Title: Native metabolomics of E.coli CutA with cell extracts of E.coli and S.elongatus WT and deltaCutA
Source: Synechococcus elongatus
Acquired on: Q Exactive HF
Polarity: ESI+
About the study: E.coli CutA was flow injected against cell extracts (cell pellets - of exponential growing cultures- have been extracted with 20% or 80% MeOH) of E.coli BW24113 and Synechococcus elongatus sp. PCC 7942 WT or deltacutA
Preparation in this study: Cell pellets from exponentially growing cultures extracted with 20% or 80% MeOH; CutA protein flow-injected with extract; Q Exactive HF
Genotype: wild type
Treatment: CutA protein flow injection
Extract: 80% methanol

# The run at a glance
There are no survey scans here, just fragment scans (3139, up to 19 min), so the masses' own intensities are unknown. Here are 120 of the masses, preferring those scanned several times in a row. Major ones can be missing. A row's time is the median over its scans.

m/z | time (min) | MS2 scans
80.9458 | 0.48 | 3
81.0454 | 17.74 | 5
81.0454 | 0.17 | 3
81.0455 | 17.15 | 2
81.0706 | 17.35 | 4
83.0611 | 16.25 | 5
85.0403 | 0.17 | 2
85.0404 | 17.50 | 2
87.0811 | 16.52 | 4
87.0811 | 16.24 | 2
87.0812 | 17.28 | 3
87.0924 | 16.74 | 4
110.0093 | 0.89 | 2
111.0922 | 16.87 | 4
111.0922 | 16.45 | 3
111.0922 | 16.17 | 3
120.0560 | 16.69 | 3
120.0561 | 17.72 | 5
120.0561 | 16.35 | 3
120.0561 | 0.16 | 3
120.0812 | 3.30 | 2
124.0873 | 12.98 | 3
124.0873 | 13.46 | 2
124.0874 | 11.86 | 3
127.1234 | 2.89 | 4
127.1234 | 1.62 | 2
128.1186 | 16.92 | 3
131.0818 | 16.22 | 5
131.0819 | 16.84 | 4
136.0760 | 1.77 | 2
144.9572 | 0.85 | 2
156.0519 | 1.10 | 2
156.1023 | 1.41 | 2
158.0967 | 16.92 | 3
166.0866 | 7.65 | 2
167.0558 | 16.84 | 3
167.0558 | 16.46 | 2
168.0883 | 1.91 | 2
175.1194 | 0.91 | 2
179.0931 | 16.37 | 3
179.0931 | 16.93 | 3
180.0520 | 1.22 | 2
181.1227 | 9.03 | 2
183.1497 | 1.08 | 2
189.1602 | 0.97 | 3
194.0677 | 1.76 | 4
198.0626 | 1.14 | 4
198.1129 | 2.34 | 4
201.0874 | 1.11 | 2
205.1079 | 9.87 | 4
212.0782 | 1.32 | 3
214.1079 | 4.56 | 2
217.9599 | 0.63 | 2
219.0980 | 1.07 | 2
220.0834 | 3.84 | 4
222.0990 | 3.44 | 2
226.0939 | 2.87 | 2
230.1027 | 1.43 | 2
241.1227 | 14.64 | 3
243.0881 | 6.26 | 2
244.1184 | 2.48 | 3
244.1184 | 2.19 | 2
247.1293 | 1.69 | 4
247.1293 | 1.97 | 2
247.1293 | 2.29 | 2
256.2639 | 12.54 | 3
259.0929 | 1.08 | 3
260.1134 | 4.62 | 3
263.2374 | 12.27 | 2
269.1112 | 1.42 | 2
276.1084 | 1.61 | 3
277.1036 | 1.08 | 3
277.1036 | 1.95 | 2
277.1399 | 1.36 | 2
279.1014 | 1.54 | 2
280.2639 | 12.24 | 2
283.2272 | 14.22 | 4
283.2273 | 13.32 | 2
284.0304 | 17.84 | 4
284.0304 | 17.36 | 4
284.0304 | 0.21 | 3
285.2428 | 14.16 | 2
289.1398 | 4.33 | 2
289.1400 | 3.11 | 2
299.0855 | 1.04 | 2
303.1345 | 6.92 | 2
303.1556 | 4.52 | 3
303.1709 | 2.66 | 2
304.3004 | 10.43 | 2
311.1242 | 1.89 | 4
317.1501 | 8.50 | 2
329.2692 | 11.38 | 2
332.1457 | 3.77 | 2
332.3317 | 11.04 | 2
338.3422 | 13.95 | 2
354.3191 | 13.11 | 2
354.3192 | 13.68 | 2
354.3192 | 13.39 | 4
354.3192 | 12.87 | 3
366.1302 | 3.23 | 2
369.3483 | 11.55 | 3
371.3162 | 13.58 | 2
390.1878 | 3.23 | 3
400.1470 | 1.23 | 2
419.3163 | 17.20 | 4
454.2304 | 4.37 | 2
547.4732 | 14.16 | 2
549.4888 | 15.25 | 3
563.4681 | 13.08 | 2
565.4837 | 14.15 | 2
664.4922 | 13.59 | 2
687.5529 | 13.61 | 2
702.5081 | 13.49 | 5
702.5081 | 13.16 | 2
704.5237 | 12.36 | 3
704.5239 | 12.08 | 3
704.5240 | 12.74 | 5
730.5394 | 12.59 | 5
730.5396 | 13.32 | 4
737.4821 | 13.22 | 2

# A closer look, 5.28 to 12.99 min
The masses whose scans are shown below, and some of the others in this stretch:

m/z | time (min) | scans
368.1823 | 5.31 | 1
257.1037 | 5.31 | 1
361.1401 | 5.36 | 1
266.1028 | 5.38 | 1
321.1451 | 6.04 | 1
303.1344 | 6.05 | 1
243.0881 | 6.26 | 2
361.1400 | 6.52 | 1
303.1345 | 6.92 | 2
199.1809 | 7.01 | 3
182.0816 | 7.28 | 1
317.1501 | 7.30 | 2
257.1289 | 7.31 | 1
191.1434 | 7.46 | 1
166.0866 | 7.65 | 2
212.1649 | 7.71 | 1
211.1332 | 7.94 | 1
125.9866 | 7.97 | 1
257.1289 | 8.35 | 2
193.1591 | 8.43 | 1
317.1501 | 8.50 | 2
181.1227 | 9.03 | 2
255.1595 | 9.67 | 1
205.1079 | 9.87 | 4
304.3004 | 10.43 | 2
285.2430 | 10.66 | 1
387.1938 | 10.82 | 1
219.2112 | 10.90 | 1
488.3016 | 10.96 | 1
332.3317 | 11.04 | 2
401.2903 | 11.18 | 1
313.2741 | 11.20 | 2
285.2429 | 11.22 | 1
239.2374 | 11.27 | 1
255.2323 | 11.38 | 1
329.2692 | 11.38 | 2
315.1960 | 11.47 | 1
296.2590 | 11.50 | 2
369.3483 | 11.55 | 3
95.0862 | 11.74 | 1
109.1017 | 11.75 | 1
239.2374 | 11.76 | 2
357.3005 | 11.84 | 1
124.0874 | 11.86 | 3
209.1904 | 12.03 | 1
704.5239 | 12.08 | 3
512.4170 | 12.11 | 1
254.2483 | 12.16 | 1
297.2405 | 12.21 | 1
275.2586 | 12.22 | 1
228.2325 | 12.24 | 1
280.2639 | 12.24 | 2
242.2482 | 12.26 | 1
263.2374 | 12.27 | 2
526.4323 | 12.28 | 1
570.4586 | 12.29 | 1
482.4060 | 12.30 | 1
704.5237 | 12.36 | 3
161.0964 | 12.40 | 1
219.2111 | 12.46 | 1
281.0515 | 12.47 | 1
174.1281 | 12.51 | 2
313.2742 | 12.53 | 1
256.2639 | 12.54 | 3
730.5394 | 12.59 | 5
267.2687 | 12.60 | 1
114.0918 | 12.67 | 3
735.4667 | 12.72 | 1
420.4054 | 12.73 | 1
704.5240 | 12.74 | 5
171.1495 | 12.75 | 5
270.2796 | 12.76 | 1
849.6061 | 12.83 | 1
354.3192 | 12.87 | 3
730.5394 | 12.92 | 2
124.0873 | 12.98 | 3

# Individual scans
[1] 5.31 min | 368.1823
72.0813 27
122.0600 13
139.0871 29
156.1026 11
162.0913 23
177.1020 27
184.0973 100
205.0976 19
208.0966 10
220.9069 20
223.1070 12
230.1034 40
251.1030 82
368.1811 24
Best ion formula, uncertain: C17H26N3O6+.
Fragment ions:
368.1811 = C17H26N3O6+ precursor
251.1030 = C12H15N2O4+
230.1034 = C10H16NO5+
205.0976 = C11H13N2O2+
184.0973 = C9H14NO3+
162.0913 = C10H12NO+
156.1026 = C8H14NO2+
139.0871 = C7H11N2O+
122.0600 = C7H8NO+
72.0813 = C4H10N+

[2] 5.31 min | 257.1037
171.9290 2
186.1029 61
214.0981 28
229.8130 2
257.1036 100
Tentatively Lumiflavin, Cc1cc2nc3c(O)nc(=O)nc-3n(C)c2cc1C or a related isomer (C13H12N4O2, [M+H]+).
Ranked candidates for C13H12N4O2 [M+H]+:
39% Lumiflavin, Cc1cc2nc3c(O)nc(=O)nc-3n(C)c2cc1C
6% 8,9,10-trimethylbenzo[g]pteridine-2,4-dione, Cc1ccc2nc3c(=O)[nH]c(=O)nc-3n(C)c2c1C
55% other
Fragment ions:
257.1036 = C13H13N4O2+ precursor
214.0981 = C12H12N3O+
186.1029 = C11H12N3+

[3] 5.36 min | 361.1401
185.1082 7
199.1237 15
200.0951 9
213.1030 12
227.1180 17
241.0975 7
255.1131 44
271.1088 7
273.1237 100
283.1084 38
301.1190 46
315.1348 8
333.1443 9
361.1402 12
C18H21N2O6+; most likely C18H20N2O6 as [M+H]+. No structure assigned.

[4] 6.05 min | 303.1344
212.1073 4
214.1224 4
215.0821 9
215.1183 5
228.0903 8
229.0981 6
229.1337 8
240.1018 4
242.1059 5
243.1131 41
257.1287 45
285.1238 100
C16H19N2O4+; most likely C16H18N2O4 as [M+H]+. No structure assigned.

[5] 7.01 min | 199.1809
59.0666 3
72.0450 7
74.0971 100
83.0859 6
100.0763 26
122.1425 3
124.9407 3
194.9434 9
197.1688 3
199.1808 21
Best ion formula, uncertain: C11H23N2O+. The call may need more than this one scan.
Ranked candidates for C11H22N2O [M+H]+:
14% 3-cyclohexyl-1,1-diethylurea, CCN(CC)C(=O)NC1CCCCC1
86% other
Fragment ions:
199.1808 = C11H23N2O+ precursor
100.0763 = C5H10NO+
83.0859 = C6H11+
74.0971 = C4H12N+
72.0450 = C3H6NO+

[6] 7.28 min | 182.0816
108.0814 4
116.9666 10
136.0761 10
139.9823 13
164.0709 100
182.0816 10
C9H12NO3+; most likely C9H11NO3 as [M+H]+. No structure assigned.
Fragment ions:
182.0816 = C9H12NO3+ precursor
164.0709 = C9H10NO2+
136.0761 = C8H10NO+
108.0814 = C7H10N+

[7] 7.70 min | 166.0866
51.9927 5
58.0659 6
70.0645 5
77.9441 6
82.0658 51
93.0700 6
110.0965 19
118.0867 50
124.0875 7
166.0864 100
Best ion formula, uncertain: C9H12NO2+. The call may need more than this one scan.
Fragment ions:
166.0864 = C9H12NO2+ precursor
110.0965 = C7H12N+
93.0700 = C7H9+
82.0658 = C5H8N+
70.0645 = C4H8N+
58.0659 = C3H8N+

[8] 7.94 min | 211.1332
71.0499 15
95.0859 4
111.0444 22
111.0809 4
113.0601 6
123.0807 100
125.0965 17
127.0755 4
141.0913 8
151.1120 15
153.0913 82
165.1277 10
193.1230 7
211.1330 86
C12H19O3+; most likely C12H18O3 as [M+H]+. No structure assigned.
Fragment ions:
211.1330 = C12H19O3+ precursor
193.1230 = C12H17O2+
165.1277 = C11H17O+
153.0913 = C9H13O2+
151.1120 = C10H15O+
141.0913 = C8H13O2+
125.0965 = C8H13O+
123.0807 = C8H11O+
113.0601 = C6H9O2+
111.0444 = C6H7O2+
71.0499 = C4H7O+

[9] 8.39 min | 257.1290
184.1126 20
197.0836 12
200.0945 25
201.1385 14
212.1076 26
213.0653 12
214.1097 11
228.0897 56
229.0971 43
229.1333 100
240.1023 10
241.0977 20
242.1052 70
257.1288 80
The ion is C15H17N2O2+. This scan alone may not settle the call.
Fragment ions:
257.1288 = C15H17N2O2+ precursor
242.1052 = C14H14N2O2+•
241.0977 = C14H13N2O2+
240.1023 = C15H14NO2+
228.0897 = C13H12N2O2+•
212.1076 = C14H14NO+
200.0945 = C12H12N2O+•
197.0836 = C13H11NO+•
184.1126 = C13H14N+

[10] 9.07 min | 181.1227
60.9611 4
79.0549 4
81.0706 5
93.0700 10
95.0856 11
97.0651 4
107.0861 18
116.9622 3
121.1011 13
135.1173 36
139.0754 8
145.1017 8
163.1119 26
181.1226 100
[M+H]+ of C11H16O2, probably Dihydroactinidiolide, CC1(C)CCCC2(C)OC(=O)C=C12.
Ranked candidates for C11H16O2 [M+H]+:
83% Dihydroactinidiolide, CC1(C)CCCC2(C)OC(=O)C=C12
17% other
Fragment ions:
181.1226 = C11H17O2+ precursor
163.1119 = C11H15O+
145.1017 = C11H13+
139.0754 = C8H11O2+
135.1173 = C10H15+
121.1011 = C9H13+
107.0861 = C8H11+
97.0651 = C6H9O+
95.0856 = C7H11+
93.0700 = C7H9+
81.0706 = C6H9+
79.0549 = C6H7+

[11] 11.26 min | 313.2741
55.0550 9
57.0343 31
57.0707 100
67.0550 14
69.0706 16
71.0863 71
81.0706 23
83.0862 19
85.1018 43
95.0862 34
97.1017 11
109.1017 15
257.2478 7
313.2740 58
Likely the lipid MG 16:0 (C19H38O4, [M+H-H2O]+).
Fragment ions:
313.2740 = C19H37O3+ precursor
109.1017 = C8H13+
97.1017 = C7H13+
95.0862 = C7H11+
85.1018 = C6H13+
83.0862 = C6H11+
81.0706 = C6H9+
71.0863 = C5H11+
69.0706 = C5H9+
67.0550 = C5H7+
57.0707 = C4H9+
57.0343 = C3H5O+
55.0550 = C4H7+

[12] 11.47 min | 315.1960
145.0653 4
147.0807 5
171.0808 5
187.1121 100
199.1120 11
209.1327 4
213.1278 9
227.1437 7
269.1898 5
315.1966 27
Tentatively CC(C)c1ccc2c(c1)C(=O)CC1C(C)(C(=O)O)CCCC21C (C20H26O3, [M+H]+). Likely class: Prenol lipids.
Ranked candidates for C20H26O3 [M+H]+:
68% CC(C)c1ccc2c(c1)C(=O)CC1C(C)(C(=O)O)CCCC21C
6% CC(C)c1ccc2c(c1)C(=O)CC1C(C)(C)CCCC21C(=O)O
5% CC(C)c1ccc2c(c1)C(=O)CC1C(C)(OC=O)CCCC21C
4% CC(C)c1ccc2c(c1)CC(=O)C1C(C)(C(=O)O)CCCC21C
4% CC(C)c1ccc2c(c1)C(=O)CC1(C)C(C(=O)O)CCCC21C
13% other
Fragment ions:
315.1966 = C20H27O3+ precursor
227.1437 = C16H19O+
213.1278 = C15H17O+
199.1120 = C14H15O+
187.1121 = C13H15O+
171.0808 = C12H11O+
147.0807 = C10H11O+

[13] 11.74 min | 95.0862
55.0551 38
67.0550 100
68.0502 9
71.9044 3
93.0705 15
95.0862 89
Precursor loses C2H4 to 67.0550. By mass alone: 93.0705 C7H9+, 67.0550 C5H7+.

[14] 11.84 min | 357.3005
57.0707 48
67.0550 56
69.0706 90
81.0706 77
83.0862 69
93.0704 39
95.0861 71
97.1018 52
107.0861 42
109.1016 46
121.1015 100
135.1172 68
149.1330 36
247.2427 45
A weak lead: MG 18:1, C21H40O4, [M+H]+.
Fragment ions:
247.2427 = C18H31+
149.1330 = C11H17+
135.1172 = C10H15+
121.1015 = C9H13+
109.1016 = C8H13+
107.0861 = C8H11+
97.1018 = C7H13+
95.0861 = C7H11+
93.0704 = C7H9+
83.0862 = C6H11+
81.0706 = C6H9+
69.0706 = C5H9+
67.0550 = C5H7+
57.0707 = C4H9+

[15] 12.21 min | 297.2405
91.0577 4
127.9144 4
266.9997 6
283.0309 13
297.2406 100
The ion is C16H34NaO3+. This ion alone may not settle the call.

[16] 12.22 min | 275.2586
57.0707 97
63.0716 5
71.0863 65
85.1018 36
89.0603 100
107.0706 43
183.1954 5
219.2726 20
[M+H]+ of C16H34O3; probably 2-(2-dodecoxyethoxy)ethanol, CCCCCCCCCCCCOCCOCCO or a near isomer.
Fragment ions:
107.0706 = C4H11O3+
85.1018 = C6H13+
71.0863 = C5H11+
57.0707 = C4H9+

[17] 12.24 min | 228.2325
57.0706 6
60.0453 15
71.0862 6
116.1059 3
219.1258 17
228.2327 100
C14H30NO+; most likely C14H29NO as [M+H]+. No structure assigned.
Ranked candidates for C14H29NO [M+H]+:
11% N-dodecylacetamide, CCCCCCCCCCCCNC(C)=O
8% Tetradecanamide, CCCCCCCCCCCCCC(N)=O
5% N-dodecan-2-ylacetamide, CCCCCCCCCCC(C)NC(C)=O
76% other
Fragment ions:
228.2327 = C14H30NO+ precursor
71.0862 = C5H11+
60.0453 = C2H6NO+
57.0706 = C4H9+

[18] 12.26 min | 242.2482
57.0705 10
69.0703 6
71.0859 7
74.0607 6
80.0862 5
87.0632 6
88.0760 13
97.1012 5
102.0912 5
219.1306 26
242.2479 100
C15H32NO+; most likely C15H31NO as [M+H]+. No structure assigned.
Ranked candidates for C15H31NO [M+H]+:
38% Pentadecanamide, CCCCCCCCCCCCCCC(N)=O
62% other
Fragment ions:
242.2479 = C15H32NO+ precursor
102.0912 = C5H12NO+
97.1012 = C7H13+
88.0760 = C4H10NO+
74.0607 = C3H8NO+
71.0859 = C5H11+
69.0703 = C5H9+
57.0705 = C4H9+

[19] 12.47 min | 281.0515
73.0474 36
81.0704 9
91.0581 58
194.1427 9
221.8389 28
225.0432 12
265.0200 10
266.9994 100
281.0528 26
Likely siloxane background ion.

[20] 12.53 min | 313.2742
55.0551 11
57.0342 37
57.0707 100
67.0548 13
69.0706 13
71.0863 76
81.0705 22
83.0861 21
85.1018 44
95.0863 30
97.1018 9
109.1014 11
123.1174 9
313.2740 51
Likely the lipid MG 16:0 (C19H38O4, [M+H-H2O]+).
Fragment ions:
313.2740 = C19H37O3+ precursor
123.1174 = C9H15+
109.1014 = C8H13+
97.1018 = C7H13+
95.0863 = C7H11+
85.1018 = C6H13+
83.0861 = C6H11+
81.0705 = C6H9+
71.0863 = C5H11+
69.0706 = C5H9+
67.0548 = C5H7+
57.0707 = C4H9+
57.0342 = C3H5O+
55.0551 = C4H7+

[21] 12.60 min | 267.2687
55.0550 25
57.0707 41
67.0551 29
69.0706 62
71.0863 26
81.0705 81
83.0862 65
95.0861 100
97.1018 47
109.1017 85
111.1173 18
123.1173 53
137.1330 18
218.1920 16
A weak lead: FOH 18:2, C18H34O, [M+H]+.
Fragment ions:
137.1330 = C10H17+
123.1173 = C9H15+
111.1173 = C8H15+
109.1017 = C8H13+
97.1018 = C7H13+
95.0861 = C7H11+
83.0862 = C6H11+
81.0705 = C6H9+
71.0863 = C5H11+
69.0706 = C5H9+
67.0551 = C5H7+
57.0707 = C4H9+
55.0550 = C4H7+

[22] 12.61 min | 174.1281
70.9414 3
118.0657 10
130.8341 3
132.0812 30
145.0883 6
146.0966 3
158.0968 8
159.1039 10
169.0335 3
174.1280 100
[M+H]+ of C12H15N; probably 2,2,4-Trimethyl-1,2-dihydroquinoline, CC1=CC(C)(C)Nc2ccccc21 or a near isomer.
Ranked candidates for C12H15N [M+H]+:
45% 2,2,4-Trimethyl-1,2-dihydroquinoline, CC1=CC(C)(C)Nc2ccccc21
55% other
Fragment ions:
174.1280 = C12H16N+ precursor
158.0968 = C11H12N+
146.0966 = C10H12N+
132.0812 = C9H10N+
118.0657 = C8H8N+

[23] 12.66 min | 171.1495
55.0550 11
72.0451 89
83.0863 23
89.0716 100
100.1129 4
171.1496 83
C9H19N2O+; most likely C9H18N2O as [M+H]+. No structure assigned.
Ranked candidates for C9H18N2O [M+H]+:
28% 3-Cyclohexyl-1,1-dimethylurea, CN(C)C(=O)NC1CCCCC1
72% other
Fragment ions:
171.1496 = C9H19N2O+ precursor
100.1129 = C6H14N+
89.0716 = C3H9N2O+
83.0863 = C6H11+
72.0451 = C3H6NO+
55.0550 = C4H7+

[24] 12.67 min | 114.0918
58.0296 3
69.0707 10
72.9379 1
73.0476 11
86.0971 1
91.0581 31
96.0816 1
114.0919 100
The ion is C6H12NO+.

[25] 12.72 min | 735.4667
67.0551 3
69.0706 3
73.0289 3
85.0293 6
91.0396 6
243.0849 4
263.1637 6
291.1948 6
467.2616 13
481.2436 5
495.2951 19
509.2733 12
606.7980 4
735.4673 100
By mass alone: 91.0396 C3H7O3+, 85.0293 C4H5O2+, 73.0289 C3H5O2+, 69.0706 C5H9+.

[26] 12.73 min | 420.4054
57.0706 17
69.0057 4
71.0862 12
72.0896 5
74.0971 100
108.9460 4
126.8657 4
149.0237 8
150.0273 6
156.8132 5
By mass alone: 149.0237 C8H5O3+, 74.0971 C4H12N+, 71.0862 C5H11+, 57.0706 C4H9+.

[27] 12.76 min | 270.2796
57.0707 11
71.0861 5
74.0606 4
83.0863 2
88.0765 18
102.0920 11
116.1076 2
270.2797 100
Tentatively Heptadecanamide, CCCCCCCCCCCCCCCCC(N)=O or a related isomer (C17H35NO, [M+H]+).
Fragment ions:
270.2797 = C17H36NO+ precursor
116.1076 = C6H14NO+
102.0920 = C5H12NO+
88.0765 = C4H10NO+
83.0863 = C6H11+
74.0606 = C3H8NO+
71.0861 = C5H11+
57.0707 = C4H9+

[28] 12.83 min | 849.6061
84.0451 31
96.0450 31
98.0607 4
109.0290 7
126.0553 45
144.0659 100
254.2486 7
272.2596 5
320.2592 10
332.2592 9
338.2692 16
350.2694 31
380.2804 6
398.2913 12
By mass alone: 144.0659 C6H10NO3+, 126.0553 C6H8NO2+, 109.0290 C6H5O2+, 96.0450 C5H6NO+, 84.0451 C4H6NO+. Often a marker: 84.0451 (glutamate or glutamine fragment); isomers are possible.

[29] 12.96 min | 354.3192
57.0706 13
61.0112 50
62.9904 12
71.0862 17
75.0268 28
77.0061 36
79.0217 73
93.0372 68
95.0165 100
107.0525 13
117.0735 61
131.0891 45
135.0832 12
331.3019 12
By mass alone: 71.0862 C5H11+, 57.0706 C4H9+.

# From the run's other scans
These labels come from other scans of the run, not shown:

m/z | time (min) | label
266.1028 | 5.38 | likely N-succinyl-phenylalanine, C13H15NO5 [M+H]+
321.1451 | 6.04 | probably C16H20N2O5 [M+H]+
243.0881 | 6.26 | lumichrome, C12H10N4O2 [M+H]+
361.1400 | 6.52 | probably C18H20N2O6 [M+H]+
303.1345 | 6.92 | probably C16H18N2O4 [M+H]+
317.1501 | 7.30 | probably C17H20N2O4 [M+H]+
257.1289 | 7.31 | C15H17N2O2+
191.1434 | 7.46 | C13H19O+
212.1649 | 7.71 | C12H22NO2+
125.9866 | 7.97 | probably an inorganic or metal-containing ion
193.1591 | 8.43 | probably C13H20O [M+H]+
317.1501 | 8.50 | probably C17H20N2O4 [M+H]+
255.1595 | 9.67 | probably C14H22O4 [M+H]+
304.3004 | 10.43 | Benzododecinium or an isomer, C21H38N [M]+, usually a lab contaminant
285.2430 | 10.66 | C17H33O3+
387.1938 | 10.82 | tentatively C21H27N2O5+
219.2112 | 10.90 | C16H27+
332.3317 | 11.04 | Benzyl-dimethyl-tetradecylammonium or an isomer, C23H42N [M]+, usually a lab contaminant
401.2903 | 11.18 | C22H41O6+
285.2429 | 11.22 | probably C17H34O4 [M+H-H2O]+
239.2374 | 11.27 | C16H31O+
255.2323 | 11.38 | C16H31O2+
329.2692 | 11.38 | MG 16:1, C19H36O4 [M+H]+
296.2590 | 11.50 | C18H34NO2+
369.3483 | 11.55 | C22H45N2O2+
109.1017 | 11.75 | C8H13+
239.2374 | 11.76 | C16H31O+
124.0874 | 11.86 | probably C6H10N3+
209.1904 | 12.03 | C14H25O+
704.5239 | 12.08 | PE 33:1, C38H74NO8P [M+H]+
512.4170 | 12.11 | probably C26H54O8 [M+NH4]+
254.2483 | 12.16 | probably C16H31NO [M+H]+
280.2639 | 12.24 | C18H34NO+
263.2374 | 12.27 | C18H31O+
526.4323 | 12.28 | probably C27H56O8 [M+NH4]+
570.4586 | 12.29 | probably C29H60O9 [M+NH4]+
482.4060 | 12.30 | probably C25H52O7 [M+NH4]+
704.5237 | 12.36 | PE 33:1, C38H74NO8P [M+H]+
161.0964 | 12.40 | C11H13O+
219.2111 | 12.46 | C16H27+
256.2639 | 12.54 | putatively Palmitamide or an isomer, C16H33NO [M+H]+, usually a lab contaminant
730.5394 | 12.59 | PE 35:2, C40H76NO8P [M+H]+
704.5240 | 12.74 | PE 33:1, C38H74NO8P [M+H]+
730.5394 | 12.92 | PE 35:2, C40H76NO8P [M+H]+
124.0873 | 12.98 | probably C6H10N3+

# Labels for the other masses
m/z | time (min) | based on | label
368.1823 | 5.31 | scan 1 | tentatively C17H26N3O6+
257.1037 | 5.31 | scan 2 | tentatively Lumiflavin or an isomer, C13H12N4O2 [M+H]+
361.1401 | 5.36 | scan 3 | probably C18H20N2O6 [M+H]+
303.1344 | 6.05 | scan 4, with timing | probably [M+H-H2O]+ of the molecule that gives 321.1451 (C16H20N2O5)
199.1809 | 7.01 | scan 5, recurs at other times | tentatively C11H23N2O+ (perhaps background, or a peak's tail)
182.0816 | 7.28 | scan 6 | probably C9H11NO3 [M+H]+
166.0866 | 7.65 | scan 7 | tentatively C9H12NO2+
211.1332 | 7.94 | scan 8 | probably C12H18O3 [M+H]+
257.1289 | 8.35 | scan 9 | probably C15H17N2O2+
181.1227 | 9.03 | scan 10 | likely Dihydroactinidiolide, C11H16O2 [M+H]+
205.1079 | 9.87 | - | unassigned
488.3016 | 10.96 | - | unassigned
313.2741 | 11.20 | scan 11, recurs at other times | likely MG 16:0, C19H38O4 [M+H-H2O]+ (perhaps background, or a peak's tail)
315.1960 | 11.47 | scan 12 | tentatively CC(C)c1ccc2c(c1)C(=O)CC1C(C)(C(=O)O)CCCC21C, C20H26O3 [M+H]+
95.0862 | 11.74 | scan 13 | unassigned
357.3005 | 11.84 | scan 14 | tentatively MG 18:1, C21H40O4 [M+H]+
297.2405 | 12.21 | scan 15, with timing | probably [M+Na]+ of the molecule that gives 275.2586 (likely 2-(2-dodecoxyethoxy)ethanol or an isomer), usually a lab contaminant
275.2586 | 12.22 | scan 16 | likely 2-(2-dodecoxyethoxy)ethanol or an isomer, C16H34O3 [M+H]+, usually a lab contaminant
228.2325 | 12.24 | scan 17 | probably C14H29NO [M+H]+
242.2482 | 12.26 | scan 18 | probably C15H31NO [M+H]+
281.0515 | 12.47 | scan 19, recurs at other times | probably a siloxane background ion (perhaps background, or a peak's tail)
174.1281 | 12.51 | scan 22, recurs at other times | likely 2,2,4-Trimethyl-1,2-dihydroquinoline or an isomer, C12H15N [M+H]+, usually a lab contaminant (perhaps background, or a peak's tail)
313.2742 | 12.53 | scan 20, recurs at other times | likely MG 16:0, C19H38O4 [M+H-H2O]+ (perhaps background, or a peak's tail)
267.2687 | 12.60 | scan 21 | tentatively FOH 18:2, C18H34O [M+H]+
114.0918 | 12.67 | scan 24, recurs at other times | probably C6H12NO+ (perhaps background, or a peak's tail)
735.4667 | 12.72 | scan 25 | unassigned
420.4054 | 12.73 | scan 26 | unassigned
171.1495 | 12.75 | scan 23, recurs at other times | probably C9H18N2O [M+H]+ (perhaps background, or a peak's tail)
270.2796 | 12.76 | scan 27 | tentatively Heptadecanamide or an isomer, C17H35NO [M+H]+, usually a lab contaminant
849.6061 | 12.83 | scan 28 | unassigned
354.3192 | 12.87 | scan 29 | unassigned

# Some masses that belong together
- At 6.04 min, 2 masses probably come from one molecule, C16H20N2O5: 321.1451 [M+H]+ and 303.1344 [M+H-H2O]+.
- At 12.22 min, 2 masses probably come from one molecule, likely 2-(2-dodecoxyethoxy)ethanol or an isomer (C16H34O3), usually a lab contaminant: 275.2586 [M+H]+ and 297.2405 [M+Na]+.